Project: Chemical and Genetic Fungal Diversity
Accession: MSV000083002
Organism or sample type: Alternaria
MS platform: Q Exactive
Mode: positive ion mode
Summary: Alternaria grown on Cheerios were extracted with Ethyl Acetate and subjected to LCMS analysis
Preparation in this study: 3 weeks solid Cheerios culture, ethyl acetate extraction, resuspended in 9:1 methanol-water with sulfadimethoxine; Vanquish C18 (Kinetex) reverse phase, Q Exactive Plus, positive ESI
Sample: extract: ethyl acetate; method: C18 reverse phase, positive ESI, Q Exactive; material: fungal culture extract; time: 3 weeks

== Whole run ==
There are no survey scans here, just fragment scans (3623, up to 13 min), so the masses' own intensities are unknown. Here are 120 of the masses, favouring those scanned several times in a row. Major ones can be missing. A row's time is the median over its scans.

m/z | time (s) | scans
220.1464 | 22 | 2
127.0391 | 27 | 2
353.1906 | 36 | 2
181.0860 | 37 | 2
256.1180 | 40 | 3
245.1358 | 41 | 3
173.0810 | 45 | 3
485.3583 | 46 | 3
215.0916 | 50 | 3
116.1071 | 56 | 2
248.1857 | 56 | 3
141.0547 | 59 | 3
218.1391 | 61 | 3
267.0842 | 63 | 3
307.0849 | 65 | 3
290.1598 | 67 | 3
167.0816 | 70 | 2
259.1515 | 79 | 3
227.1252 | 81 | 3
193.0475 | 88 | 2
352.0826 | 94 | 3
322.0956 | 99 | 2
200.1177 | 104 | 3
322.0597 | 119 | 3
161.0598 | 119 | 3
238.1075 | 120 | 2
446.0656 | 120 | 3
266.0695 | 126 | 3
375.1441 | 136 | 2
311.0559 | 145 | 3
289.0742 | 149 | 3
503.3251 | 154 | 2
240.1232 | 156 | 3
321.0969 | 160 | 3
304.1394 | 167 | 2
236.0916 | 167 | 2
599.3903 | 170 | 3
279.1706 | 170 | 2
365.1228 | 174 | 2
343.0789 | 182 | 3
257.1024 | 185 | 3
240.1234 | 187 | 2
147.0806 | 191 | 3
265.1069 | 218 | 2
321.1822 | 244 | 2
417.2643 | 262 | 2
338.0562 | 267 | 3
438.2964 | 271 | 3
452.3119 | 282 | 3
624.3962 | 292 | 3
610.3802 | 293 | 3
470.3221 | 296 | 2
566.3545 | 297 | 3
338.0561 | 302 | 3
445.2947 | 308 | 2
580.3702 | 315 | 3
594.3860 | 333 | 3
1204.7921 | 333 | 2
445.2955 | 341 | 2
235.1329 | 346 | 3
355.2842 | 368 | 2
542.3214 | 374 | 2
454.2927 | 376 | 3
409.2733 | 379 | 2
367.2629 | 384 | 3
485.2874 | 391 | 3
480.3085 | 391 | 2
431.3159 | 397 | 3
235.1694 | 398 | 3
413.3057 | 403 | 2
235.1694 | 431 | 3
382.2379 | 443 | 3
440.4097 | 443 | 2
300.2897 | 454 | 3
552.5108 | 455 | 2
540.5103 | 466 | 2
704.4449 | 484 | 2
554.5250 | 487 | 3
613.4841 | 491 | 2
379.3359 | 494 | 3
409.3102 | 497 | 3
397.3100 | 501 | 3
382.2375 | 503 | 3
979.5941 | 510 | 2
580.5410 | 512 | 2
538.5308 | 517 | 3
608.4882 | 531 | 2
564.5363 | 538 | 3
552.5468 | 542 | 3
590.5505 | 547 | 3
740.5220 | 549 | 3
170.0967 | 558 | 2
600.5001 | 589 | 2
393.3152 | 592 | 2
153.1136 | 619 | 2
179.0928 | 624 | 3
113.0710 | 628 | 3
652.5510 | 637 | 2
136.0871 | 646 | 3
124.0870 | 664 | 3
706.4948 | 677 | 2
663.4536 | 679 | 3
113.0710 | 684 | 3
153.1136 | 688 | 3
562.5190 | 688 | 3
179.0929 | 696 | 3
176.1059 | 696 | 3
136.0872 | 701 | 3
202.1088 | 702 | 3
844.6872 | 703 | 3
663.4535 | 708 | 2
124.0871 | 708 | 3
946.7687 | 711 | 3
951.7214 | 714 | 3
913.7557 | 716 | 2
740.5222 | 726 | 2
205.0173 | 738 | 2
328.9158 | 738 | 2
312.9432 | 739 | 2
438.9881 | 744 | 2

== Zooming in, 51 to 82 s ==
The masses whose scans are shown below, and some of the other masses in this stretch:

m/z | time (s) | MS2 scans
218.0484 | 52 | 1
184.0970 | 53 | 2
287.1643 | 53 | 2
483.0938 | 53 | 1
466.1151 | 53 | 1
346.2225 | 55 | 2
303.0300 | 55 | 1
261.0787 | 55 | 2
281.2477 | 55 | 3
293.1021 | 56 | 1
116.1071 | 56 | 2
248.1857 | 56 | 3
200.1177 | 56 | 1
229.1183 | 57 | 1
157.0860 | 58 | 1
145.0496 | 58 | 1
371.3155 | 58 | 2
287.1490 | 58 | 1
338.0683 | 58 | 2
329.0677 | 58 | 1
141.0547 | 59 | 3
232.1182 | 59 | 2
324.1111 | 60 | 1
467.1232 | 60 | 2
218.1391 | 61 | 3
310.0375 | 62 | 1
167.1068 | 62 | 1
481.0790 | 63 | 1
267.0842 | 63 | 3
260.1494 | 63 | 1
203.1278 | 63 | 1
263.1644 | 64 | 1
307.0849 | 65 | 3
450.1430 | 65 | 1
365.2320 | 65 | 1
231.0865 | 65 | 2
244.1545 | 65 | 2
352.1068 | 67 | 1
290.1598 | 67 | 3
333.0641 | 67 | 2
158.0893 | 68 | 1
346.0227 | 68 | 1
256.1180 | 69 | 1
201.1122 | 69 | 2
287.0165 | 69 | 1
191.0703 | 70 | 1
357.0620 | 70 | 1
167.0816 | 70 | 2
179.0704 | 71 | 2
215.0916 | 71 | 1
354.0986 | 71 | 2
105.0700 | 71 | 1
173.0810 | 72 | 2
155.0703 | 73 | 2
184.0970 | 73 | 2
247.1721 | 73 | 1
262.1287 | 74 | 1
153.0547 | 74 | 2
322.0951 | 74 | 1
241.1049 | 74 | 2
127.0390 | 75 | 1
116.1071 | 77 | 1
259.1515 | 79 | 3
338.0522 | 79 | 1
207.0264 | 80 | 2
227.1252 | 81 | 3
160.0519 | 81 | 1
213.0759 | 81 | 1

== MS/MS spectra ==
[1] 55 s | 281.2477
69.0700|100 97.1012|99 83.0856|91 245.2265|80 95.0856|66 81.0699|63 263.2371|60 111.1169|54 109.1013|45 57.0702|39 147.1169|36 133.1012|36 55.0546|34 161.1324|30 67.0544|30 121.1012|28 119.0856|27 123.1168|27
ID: Ion formula C18H33O2+; adduct and structure open. Confidence 1.00.
Peak formulas, by exact mass:
- 55.0546 = C4H7+
- 57.0702 = C4H9+
- 67.0544 = C5H7+
- 69.0700 = C5H9+
- 81.0699 = C6H9+
- 83.0856 = C6H11+
- 95.0856 = C7H11+
- 97.1012 = C7H13+
- 109.1013 = C8H13+
- 111.1169 = C8H15+
- 119.0856 = C9H11+
- 123.1168 = C9H15+
- 133.1012 = C10H13+
- 147.1169 = C11H15+
- 245.2265 = C18H29+ loss of 2 H2O
- 263.2371 = C18H31O+ loss of H2O

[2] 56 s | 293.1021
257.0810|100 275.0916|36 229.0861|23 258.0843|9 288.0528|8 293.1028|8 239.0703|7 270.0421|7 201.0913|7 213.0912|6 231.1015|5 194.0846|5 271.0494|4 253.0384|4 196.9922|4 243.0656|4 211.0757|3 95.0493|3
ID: Formula C15H16O6, ion [M+H]+. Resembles Altenuene (COc1cc(O)c2c(c1)C1=CC(O)C(O)CC1(C)OC2=O) but not peak for peak; possibly an isomer.
Peak formulas, by exact mass:
- 201.0913 = C13H13O2+ loss of C2H4O4
- 211.0757 = C14H11O2+
- 213.0912 = C14H13O2+ loss of CH4O4
- 229.0861 = C14H13O3+ loss of CH2O2 + H2O
- 231.1015 = C14H15O3+ loss of CH2O3
- 239.0703 = C15H11O3+ loss of 3 H2O
- 257.0810 = C15H13O4+ loss of 2 H2O
- 275.0916 = C15H15O5+ loss of H2O
- 293.1028 = C15H17O6+ (precursor)

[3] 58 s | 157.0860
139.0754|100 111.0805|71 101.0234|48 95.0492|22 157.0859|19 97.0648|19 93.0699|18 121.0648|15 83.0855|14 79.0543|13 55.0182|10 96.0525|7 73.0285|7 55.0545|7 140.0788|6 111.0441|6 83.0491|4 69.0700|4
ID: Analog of Terrein (CC=CC1=CC(=O)C(O)C1O); mass difference +2.0157, +H2. So [M+H]+ of C8H12O3. The formula is firmer than the structure.
Peak formulas, by exact mass:
- 79.0543 = C6H7+ loss of C2H6O3
- 83.0855 = C6H11+ loss of C2H2O3
- 93.0699 = C7H9+ loss of CH2O2 + H2O
- 95.0492 = C6H7O+ loss of C2H6O2
- 97.0648 = C6H9O+ loss of C2H4O2
- 111.0441 = C6H7O2+ loss of C2H6O
- 111.0805 = C7H11O+ loss of CH2O2
- 121.0648 = C8H9O+ loss of 2 H2O
- 139.0754 = C8H11O2+ loss of H2O
- 157.0859 = C8H13O3+ (precursor)

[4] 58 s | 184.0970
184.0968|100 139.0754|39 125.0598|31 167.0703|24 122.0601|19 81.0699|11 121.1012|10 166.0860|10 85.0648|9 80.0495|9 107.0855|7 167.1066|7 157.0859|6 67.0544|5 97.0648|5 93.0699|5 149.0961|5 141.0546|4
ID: Ion formula C9H14NO3+; adduct and structure open. Confidence 1.00.
Peak formulas, by exact mass:
- 67.0544 = C5H7+
- 80.0495 = C5H6N+
- 81.0699 = C6H9+
- 85.0648 = C5H9O+ loss of C4H5NO2
- 93.0699 = C7H9+ loss of C2H5NO3
- 97.0648 = C6H9O+ loss of C3H5NO2
- 107.0855 = C8H11+ loss of CH3NO3
- 122.0601 = C7H8NO+ loss of C2H6O2
- 125.0598 = C7H9O2+ loss of C2H5NO
- 139.0754 = C8H11O2+ loss of CH3NO
- 141.0546 = C7H9O3+ loss of C2H5N
- 157.0859 = C8H13O3+ loss of HCN
- 166.0860 = C9H12NO2+ loss of H2O
- 167.0703 = C9H11O3+ loss of NH3
- 184.0968 = C9H14NO3+ (precursor)

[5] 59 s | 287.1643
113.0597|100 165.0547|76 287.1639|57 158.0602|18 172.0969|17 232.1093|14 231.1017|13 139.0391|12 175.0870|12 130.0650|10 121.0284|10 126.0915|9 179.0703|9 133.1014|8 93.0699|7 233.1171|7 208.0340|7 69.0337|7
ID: Ion formula C18H23O3+; adduct and structure open. Confidence 0.99.
Ranked candidates:
- 0.07 COc1cc(C2C(C)C=CC3CC=CCC32)oc(=O)c1C as [M+H]+ (in silico)
- 0.05 prosolanapyrone II, CC=CC=CCCCCC=Cc1cc(OC)c(CO)c(=O)o1 as [M+H-H2O]+
- 0.88 not listed
Peak formulas, by exact mass:
- 69.0337 = C4H5O+
- 93.0699 = C7H9+
- 113.0597 = C6H9O2+
- 121.0284 = C7H5O2+
- 133.1014 = C10H13+
- 139.0391 = C7H7O3+
- 165.0547 = C9H9O3+
- 179.0703 = C10H11O3+
- 231.1017 = C14H15O3+ loss of C4H8
- 232.1093 = C14H16O3+•
- 233.1171 = C14H17O3+ loss of C4H6
- 287.1639 = C18H23O3+ (precursor)

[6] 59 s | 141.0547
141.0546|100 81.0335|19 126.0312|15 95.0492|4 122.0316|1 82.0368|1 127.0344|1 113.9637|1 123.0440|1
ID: Ion formula C7H9O3+; adduct and structure open. Confidence 1.00.
Peak formulas, by exact mass:
- 81.0335 = C5H5O+ loss of C2H4O2
- 95.0492 = C6H7O+ loss of CH2O2
- 126.0312 = C6H6O3+•
- 141.0546 = C7H9O3+ (precursor)

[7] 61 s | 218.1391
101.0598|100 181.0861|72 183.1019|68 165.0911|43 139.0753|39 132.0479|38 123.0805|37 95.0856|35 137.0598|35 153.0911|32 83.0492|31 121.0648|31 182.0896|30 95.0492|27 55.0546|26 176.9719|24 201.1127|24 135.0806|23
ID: Ion formula C10H20NO4+; adduct and structure open. Confidence 0.98.
Peak formulas, by exact mass:
- 55.0546 = C4H7+
- 83.0492 = C5H7O+
- 95.0492 = C6H7O+
- 95.0856 = C7H11+
- 101.0598 = C5H9O2+
- 121.0648 = C8H9O+
- 123.0805 = C8H11O+
- 135.0806 = C9H11O+
- 137.0598 = C8H9O2+
- 139.0753 = C8H11O2+
- 153.0911 = C9H13O2+
- 165.0911 = C10H13O2+ loss of 2 H2O + NH3
- 183.1019 = C10H15O3+ loss of H2O + NH3
- 201.1127 = C10H17O4+ loss of NH3

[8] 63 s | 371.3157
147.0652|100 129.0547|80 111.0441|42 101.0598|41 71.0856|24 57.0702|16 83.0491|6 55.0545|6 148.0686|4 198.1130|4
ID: [M+H]+, C22H42O4, CCCCC(CC)COC(=O)CCCCC(=O)OCC(CC)CCCC, Di(2-ethylhexyl) adipate [level 2].
Peak formulas, by exact mass:
- 55.0545 = C4H7+
- 57.0702 = C4H9+
- 71.0856 = C5H11+
- 101.0598 = C5H9O2+
- 111.0441 = C6H7O2+
- 129.0547 = C6H9O3+
- 147.0652 = C6H11O4+

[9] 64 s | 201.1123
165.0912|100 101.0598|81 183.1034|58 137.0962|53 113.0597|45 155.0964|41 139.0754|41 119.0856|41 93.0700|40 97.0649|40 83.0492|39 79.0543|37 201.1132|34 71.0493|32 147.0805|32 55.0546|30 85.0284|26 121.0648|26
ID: Ion formula C10H17O4+; adduct and structure open. Confidence 1.00.
Peak formulas, by exact mass:
- 55.0546 = C4H7+
- 71.0493 = C4H7O+
- 79.0543 = C6H7+
- 83.0492 = C5H7O+
- 85.0284 = C4H5O2+
- 93.0700 = C7H9+
- 97.0649 = C6H9O+
- 101.0598 = C5H9O2+
- 113.0597 = C6H9O2+ loss of C4H8O2
- 119.0856 = C9H11+
- 121.0648 = C8H9O+
- 137.0962 = C9H13O+ loss of CH2O2 + H2O
- 139.0754 = C8H11O2+ loss of C2H6O2
- 147.0805 = C10H11O+ loss of 3 H2O
- 165.0912 = C10H13O2+ loss of 2 H2O
- 201.1132 = C10H17O4+ (precursor)

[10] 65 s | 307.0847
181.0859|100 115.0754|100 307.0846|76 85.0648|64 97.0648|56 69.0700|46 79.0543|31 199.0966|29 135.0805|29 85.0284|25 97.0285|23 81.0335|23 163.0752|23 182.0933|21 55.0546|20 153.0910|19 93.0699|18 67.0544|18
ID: Ion formula probably C12H19O7S+. This ion alone may not settle the call. Confidence 0.90.
Peak formulas, by exact mass:
- 55.0546 = C4H7+
- 67.0544 = C5H7+
- 69.0700 = C5H9+
- 79.0543 = C6H7+
- 81.0335 = C5H5O+
- 85.0284 = C4H5O2+
- 85.0648 = C5H9O+
- 93.0699 = C7H9+
- 97.0285 = C5H5O2+
- 97.0648 = C6H9O+
- 115.0754 = C6H11O2+
- 135.0805 = C9H11O+
- 153.0910 = C9H13O2+
- 163.0752 = C10H11O2+
- 181.0859 = C10H13O3+
- 182.0933 = C10H14O3+•
- 199.0966 = C10H15O4+
- 307.0846 = C12H19O7S+ (precursor)

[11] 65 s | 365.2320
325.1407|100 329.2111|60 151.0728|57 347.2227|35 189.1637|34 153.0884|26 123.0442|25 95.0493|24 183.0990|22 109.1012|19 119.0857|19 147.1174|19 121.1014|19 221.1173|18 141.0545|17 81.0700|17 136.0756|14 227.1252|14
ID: C21H33O5+; most likely C21H32O5 as [M+H]+. No structure assigned. Confidence 0.92.
Peak formulas, by exact mass:
- 81.0700 = C6H9+
- 95.0493 = C6H7O+
- 109.1012 = C8H13+
- 119.0857 = C9H11+
- 123.0442 = C7H7O2+
- 141.0545 = C7H9O3+
- 147.1174 = C11H15+
- 189.1637 = C14H21+
- 221.1173 = C13H17O3+
- 329.2111 = C21H29O3+ loss of 2 H2O
- 347.2227 = C21H31O4+ loss of H2O

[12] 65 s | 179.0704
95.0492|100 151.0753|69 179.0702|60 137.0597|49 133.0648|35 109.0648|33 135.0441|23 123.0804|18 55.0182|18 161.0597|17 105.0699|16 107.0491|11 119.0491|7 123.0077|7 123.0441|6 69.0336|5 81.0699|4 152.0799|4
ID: Ion formula C10H11O3+; adduct and structure open. Confidence 1.00.
Peak formulas, by exact mass:
- 55.0182 = C3H3O+
- 69.0336 = C4H5O+
- 81.0699 = C6H9+ loss of C4H2O3
- 95.0492 = C6H7O+ loss of C4H4O2
- 105.0699 = C8H9+ loss of C2H2O3
- 107.0491 = C7H7O+ loss of C3H4O2
- 109.0648 = C7H9O+ loss of C3H2O2
- 119.0491 = C8H7O+ loss of C2H4O2
- 123.0441 = C7H7O2+ loss of C3H4O
- 123.0804 = C8H11O+ loss of C2O2
- 133.0648 = C9H9O+ loss of CH2O2
- 135.0441 = C8H7O2+ loss of C2H4O
- 137.0597 = C8H9O2+ loss of C2H2O
- 151.0753 = C9H11O2+ loss of CO
- 161.0597 = C10H9O2+ loss of H2O
- 179.0702 = C10H11O3+ (precursor)

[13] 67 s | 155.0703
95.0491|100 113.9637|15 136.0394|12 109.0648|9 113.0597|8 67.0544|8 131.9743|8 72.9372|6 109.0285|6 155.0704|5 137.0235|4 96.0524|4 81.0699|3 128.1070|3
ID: Ion formula C8H11O3+; adduct and structure open. Confidence 0.99.
Peak formulas, by exact mass:
- 67.0544 = C5H7+ loss of C3H4O3
- 95.0491 = C6H7O+ loss of C2H4O2
- 109.0285 = C6H5O2+ loss of C2H6O
- 109.0648 = C7H9O+ loss of CH2O2
- 113.0597 = C6H9O2+ loss of C2H2O
- 155.0704 = C8H11O3+ (precursor)

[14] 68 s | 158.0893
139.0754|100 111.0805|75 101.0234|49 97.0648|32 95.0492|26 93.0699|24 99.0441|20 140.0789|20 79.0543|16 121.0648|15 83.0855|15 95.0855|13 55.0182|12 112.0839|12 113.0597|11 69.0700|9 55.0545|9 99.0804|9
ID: C8H13O3+; most likely C8H12O3 as [M+H]+. No structure assigned. The selected precursor is its M+1 isotope peak. Confidence 0.81.

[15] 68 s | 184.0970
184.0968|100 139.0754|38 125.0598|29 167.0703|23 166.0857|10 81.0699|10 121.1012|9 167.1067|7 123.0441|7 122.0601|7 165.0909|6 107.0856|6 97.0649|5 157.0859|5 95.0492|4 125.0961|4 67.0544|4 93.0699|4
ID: Ion formula C9H14NO3+; adduct and structure open. Confidence 1.00.
Peak formulas, by exact mass:
- 67.0544 = C5H7+
- 81.0699 = C6H9+
- 93.0699 = C7H9+ loss of C2H5NO3
- 95.0492 = C6H7O+ loss of C3H7NO2
- 97.0649 = C6H9O+ loss of C3H5NO2
- 107.0856 = C8H11+ loss of CH3NO3
- 122.0601 = C7H8NO+ loss of C2H6O2
- 123.0441 = C7H7O2+ loss of C2H7NO
- 125.0598 = C7H9O2+ loss of C2H5NO
- 125.0961 = C8H13O+ loss of CHNO2
- 139.0754 = C8H11O2+ loss of CH3NO
- 157.0859 = C8H13O3+ loss of HCN
- 166.0857 = C9H12NO2+ loss of H2O
- 167.0703 = C9H11O3+ loss of NH3
- 184.0968 = C9H14NO3+ (precursor)

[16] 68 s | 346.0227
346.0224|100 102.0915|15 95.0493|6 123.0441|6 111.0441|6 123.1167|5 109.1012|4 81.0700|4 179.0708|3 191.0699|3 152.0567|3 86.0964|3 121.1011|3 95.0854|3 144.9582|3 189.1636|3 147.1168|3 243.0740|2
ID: Low-mass fragments fit 123.1167 C9H15+, 123.0441 C7H7O2+, 111.0441 C6H7O2+, 109.1012 C8H13+, 102.0915 C5H12NO+, 95.0854 C7H11+, 95.0493 C6H7O+, 86.0964 C5H12N+, 81.0700 C6H9+.

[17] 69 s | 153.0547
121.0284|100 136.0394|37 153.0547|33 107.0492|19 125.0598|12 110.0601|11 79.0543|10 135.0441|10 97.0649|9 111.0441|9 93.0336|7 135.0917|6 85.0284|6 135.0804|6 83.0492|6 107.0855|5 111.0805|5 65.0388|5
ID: C8H9O3+; most likely C8H8O3 as [M+H]+. No structure assigned. Confidence 0.78.
Peak formulas, by exact mass:
- 65.0388 = C5H5+ loss of C3H4O3
- 79.0543 = C6H7+ loss of C2H2O3
- 83.0492 = C5H7O+ loss of C3H2O2
- 85.0284 = C4H5O2+ loss of C4H4O
- 93.0336 = C6H5O+ loss of C2H4O2
- 97.0649 = C6H9O+ loss of C2O2
- 107.0492 = C7H7O+ loss of CH2O2
- 111.0441 = C6H7O2+ loss of C2H2O
- 121.0284 = C7H5O2+ loss of CH4O
- 125.0598 = C7H9O2+ loss of CO
- 135.0441 = C8H7O2+ loss of H2O
- 153.0547 = C8H9O3+ (precursor)

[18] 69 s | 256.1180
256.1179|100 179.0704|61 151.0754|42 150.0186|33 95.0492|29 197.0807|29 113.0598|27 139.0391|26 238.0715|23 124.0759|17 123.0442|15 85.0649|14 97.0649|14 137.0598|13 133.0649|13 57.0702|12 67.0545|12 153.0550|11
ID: Ion formula C12H18NO5+; adduct and structure open. Confidence 0.96.
Peak formulas, by exact mass:
- 57.0702 = C4H9+
- 67.0545 = C5H7+
- 85.0649 = C5H9O+
- 95.0492 = C6H7O+
- 97.0649 = C6H9O+
- 113.0598 = C6H9O2+
- 123.0442 = C7H7O2+
- 124.0759 = C7H10NO+
- 133.0649 = C9H9O+
- 137.0598 = C8H9O2+
- 139.0391 = C7H7O3+
- 151.0754 = C9H11O2+
- 153.0550 = C8H9O3+
- 179.0704 = C10H11O3+ loss of C2H7NO2
- 197.0807 = C10H13O4+ loss of C2H5NO
- 256.1179 = C12H18NO5+ (precursor)

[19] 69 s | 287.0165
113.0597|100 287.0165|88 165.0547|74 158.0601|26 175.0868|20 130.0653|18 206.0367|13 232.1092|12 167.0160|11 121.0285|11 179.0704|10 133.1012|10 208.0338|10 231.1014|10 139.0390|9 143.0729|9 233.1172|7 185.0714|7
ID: Not annotated.

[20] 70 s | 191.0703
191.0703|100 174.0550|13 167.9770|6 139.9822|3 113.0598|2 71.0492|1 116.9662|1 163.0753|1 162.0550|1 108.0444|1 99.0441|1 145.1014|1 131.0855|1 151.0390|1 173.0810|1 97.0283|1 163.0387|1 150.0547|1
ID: Ion formula probably C11H11O3+. This scan alone may not settle the call.

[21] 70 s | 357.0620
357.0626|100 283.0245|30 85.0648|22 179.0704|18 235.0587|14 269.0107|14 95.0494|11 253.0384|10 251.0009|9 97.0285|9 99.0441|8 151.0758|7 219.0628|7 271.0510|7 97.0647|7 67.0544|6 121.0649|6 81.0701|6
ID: Low-mass fragments fit 151.0758 C9H11O2+, 121.0649 C8H9O+, 99.0441 C5H7O2+, 97.0647 C6H9O+, 97.0285 C5H5O2+, 95.0494 C6H7O+, 85.0648 C5H9O+, 81.0701 C6H9+, 67.0544 C5H7+.

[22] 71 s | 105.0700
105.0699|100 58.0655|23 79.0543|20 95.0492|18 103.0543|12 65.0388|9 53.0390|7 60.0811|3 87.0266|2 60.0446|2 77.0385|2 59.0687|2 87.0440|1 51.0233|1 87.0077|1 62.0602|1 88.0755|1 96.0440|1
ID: Ion formula C8H9+; adduct and structure open.

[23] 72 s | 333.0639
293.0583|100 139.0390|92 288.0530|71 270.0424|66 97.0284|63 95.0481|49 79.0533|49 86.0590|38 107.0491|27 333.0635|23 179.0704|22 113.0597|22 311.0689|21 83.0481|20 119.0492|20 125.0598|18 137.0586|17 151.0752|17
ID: Low-mass fragments fit 139.0390 C7H7O3+, 125.0598 C7H9O2+, 113.0597 C6H9O2+, 107.0491 C7H7O+, 97.0284 C5H5O2+.

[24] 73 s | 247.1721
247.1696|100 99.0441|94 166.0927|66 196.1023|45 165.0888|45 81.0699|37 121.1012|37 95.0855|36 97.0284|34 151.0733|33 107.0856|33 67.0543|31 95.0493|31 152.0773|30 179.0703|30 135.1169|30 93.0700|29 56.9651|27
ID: Ion formula probably C16H23O2+. Confidence 0.70.
Peak formulas, by exact mass:
- 67.0543 = C5H7+
- 81.0699 = C6H9+
- 93.0700 = C7H9+
- 95.0493 = C6H7O+
- 95.0855 = C7H11+
- 97.0284 = C5H5O2+
- 99.0441 = C5H7O2+
- 107.0856 = C8H11+
- 135.1169 = C10H15+
- 247.1696 = C16H23O2+ (precursor)

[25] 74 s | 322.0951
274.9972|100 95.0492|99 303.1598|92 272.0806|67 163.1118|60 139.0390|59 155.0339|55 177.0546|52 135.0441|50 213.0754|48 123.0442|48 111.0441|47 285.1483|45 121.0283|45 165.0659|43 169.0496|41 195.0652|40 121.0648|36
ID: Low-mass fragments fit 169.0496 C8H9O4+, 163.1118 C11H15O+, 155.0339 C7H7O4+, 139.0390 C7H7O3+, 123.0442 C7H7O2+, 121.0648 C8H9O+, 111.0441 C6H7O2+, 95.0492 C6H7O+.

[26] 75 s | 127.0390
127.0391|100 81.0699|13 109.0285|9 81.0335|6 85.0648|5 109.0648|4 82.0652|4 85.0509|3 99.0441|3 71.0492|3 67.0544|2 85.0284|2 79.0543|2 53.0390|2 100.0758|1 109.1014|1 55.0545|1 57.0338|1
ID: Ion formula C6H7O3+; adduct and structure open.

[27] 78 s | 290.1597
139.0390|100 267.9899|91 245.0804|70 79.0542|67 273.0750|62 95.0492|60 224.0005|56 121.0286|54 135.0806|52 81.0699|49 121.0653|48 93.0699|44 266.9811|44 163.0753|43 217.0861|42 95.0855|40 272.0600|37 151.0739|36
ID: C13H24NO6+; most likely C13H20O6 as [M+NH4]+. No structure assigned. This scan alone may not settle the call. Confidence 0.85.
Peak formulas, by exact mass:
- 79.0542 = C6H7+
- 81.0699 = C6H9+
- 93.0699 = C7H9+
- 95.0492 = C6H7O+
- 95.0855 = C7H11+
- 121.0286 = C7H5O2+
- 121.0653 = C8H9O+
- 135.0806 = C9H11O+
- 139.0390 = C7H7O3+
- 163.0753 = C10H11O2+

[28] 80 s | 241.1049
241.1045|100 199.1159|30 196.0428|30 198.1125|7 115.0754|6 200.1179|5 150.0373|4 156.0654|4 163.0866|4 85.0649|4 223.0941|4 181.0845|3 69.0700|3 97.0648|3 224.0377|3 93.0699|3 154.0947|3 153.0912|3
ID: Ion formula C10H18NaO5+; adduct and structure open. This scan alone may not settle the call.

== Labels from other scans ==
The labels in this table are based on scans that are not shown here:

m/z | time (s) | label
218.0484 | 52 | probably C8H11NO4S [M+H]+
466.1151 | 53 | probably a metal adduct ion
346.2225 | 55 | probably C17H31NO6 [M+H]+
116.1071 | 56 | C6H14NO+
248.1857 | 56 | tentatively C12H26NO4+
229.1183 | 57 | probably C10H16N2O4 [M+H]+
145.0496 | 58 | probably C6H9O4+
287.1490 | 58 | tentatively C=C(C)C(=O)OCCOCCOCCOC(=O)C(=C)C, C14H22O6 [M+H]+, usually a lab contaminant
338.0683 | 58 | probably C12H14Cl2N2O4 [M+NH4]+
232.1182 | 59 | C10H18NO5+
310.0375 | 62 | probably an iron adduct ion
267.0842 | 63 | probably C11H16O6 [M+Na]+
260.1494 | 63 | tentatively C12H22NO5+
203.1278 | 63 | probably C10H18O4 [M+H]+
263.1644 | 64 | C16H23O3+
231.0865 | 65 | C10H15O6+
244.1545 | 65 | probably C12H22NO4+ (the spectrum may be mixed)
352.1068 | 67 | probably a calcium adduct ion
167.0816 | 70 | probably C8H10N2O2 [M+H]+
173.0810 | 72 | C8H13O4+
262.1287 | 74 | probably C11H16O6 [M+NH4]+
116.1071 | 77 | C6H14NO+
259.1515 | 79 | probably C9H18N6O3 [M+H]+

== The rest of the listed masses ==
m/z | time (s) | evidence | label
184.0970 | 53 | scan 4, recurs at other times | C9H14NO3+ (perhaps background, or a peak's tail)
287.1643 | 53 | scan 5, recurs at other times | C18H23O3+ (perhaps background, or a peak's tail)
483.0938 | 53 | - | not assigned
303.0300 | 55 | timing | probably [M+H-H2O]+ of the molecule that gives 338.0683 (C12H14Cl2N2O4)
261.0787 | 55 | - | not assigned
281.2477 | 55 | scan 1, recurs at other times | C18H33O2+ (perhaps background, or a peak's tail)
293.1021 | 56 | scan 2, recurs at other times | tentatively Altenuene or an isomer, C15H16O6 [M+H]+ (perhaps background, or a peak's tail)
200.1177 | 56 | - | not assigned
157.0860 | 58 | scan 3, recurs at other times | probably C8H12O3 [M+H]+ (perhaps background, or a peak's tail)
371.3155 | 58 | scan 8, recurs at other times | putatively Di(2-ethylhexyl) adipate, C22H42O4 [M+H]+, usually a lab contaminant (perhaps background, or a peak's tail)
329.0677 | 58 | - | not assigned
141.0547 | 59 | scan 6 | C7H9O3+
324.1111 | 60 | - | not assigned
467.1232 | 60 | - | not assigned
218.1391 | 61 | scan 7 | C10H20NO4+
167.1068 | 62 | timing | probably [M+H-2H2O]+ of the molecule that gives 203.1278 (C10H18O4)
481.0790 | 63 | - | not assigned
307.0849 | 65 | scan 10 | tentatively C12H19O7S+
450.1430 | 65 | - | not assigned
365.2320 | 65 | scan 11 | probably C21H32O5 [M+H]+
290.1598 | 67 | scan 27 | probably C13H20O6 [M+NH4]+
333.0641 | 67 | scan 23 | not assigned
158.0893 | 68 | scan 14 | perhaps an isotope peak of C8H13O3+
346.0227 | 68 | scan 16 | not assigned
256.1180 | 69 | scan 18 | C12H18NO5+
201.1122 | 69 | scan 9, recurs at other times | C10H17O4+ (perhaps background, or a peak's tail)
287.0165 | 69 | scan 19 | not assigned
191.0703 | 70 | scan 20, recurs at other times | tentatively C11H11O3+ (perhaps background, or a peak's tail)
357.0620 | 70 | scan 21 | not assigned
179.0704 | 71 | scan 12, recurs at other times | C10H11O3+ (perhaps background, or a peak's tail)
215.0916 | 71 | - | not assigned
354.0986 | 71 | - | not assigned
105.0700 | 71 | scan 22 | probably C8H9+
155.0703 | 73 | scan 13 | C8H11O3+
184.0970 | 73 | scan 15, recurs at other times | C9H14NO3+ (perhaps background, or a peak's tail)
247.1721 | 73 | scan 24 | tentatively C16H23O2+
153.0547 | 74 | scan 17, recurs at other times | probably C8H8O3 [M+H]+ (perhaps background, or a peak's tail)
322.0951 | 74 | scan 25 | not assigned
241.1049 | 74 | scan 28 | probably C10H18NaO5+
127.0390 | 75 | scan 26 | probably C6H7O3+
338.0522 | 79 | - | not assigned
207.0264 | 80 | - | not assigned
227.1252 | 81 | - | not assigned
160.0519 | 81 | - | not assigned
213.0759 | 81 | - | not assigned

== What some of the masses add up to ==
- At 58 s, 2 masses probably come from one molecule, C12H14Cl2N2O4: 338.0683 [M+NH4]+ and 303.0300 [M+H-H2O]+.
- At 63 s, 2 masses probably come from one molecule, C10H18O4: 203.1278 [M+H]+ and 167.1068 [M+H-2H2O]+.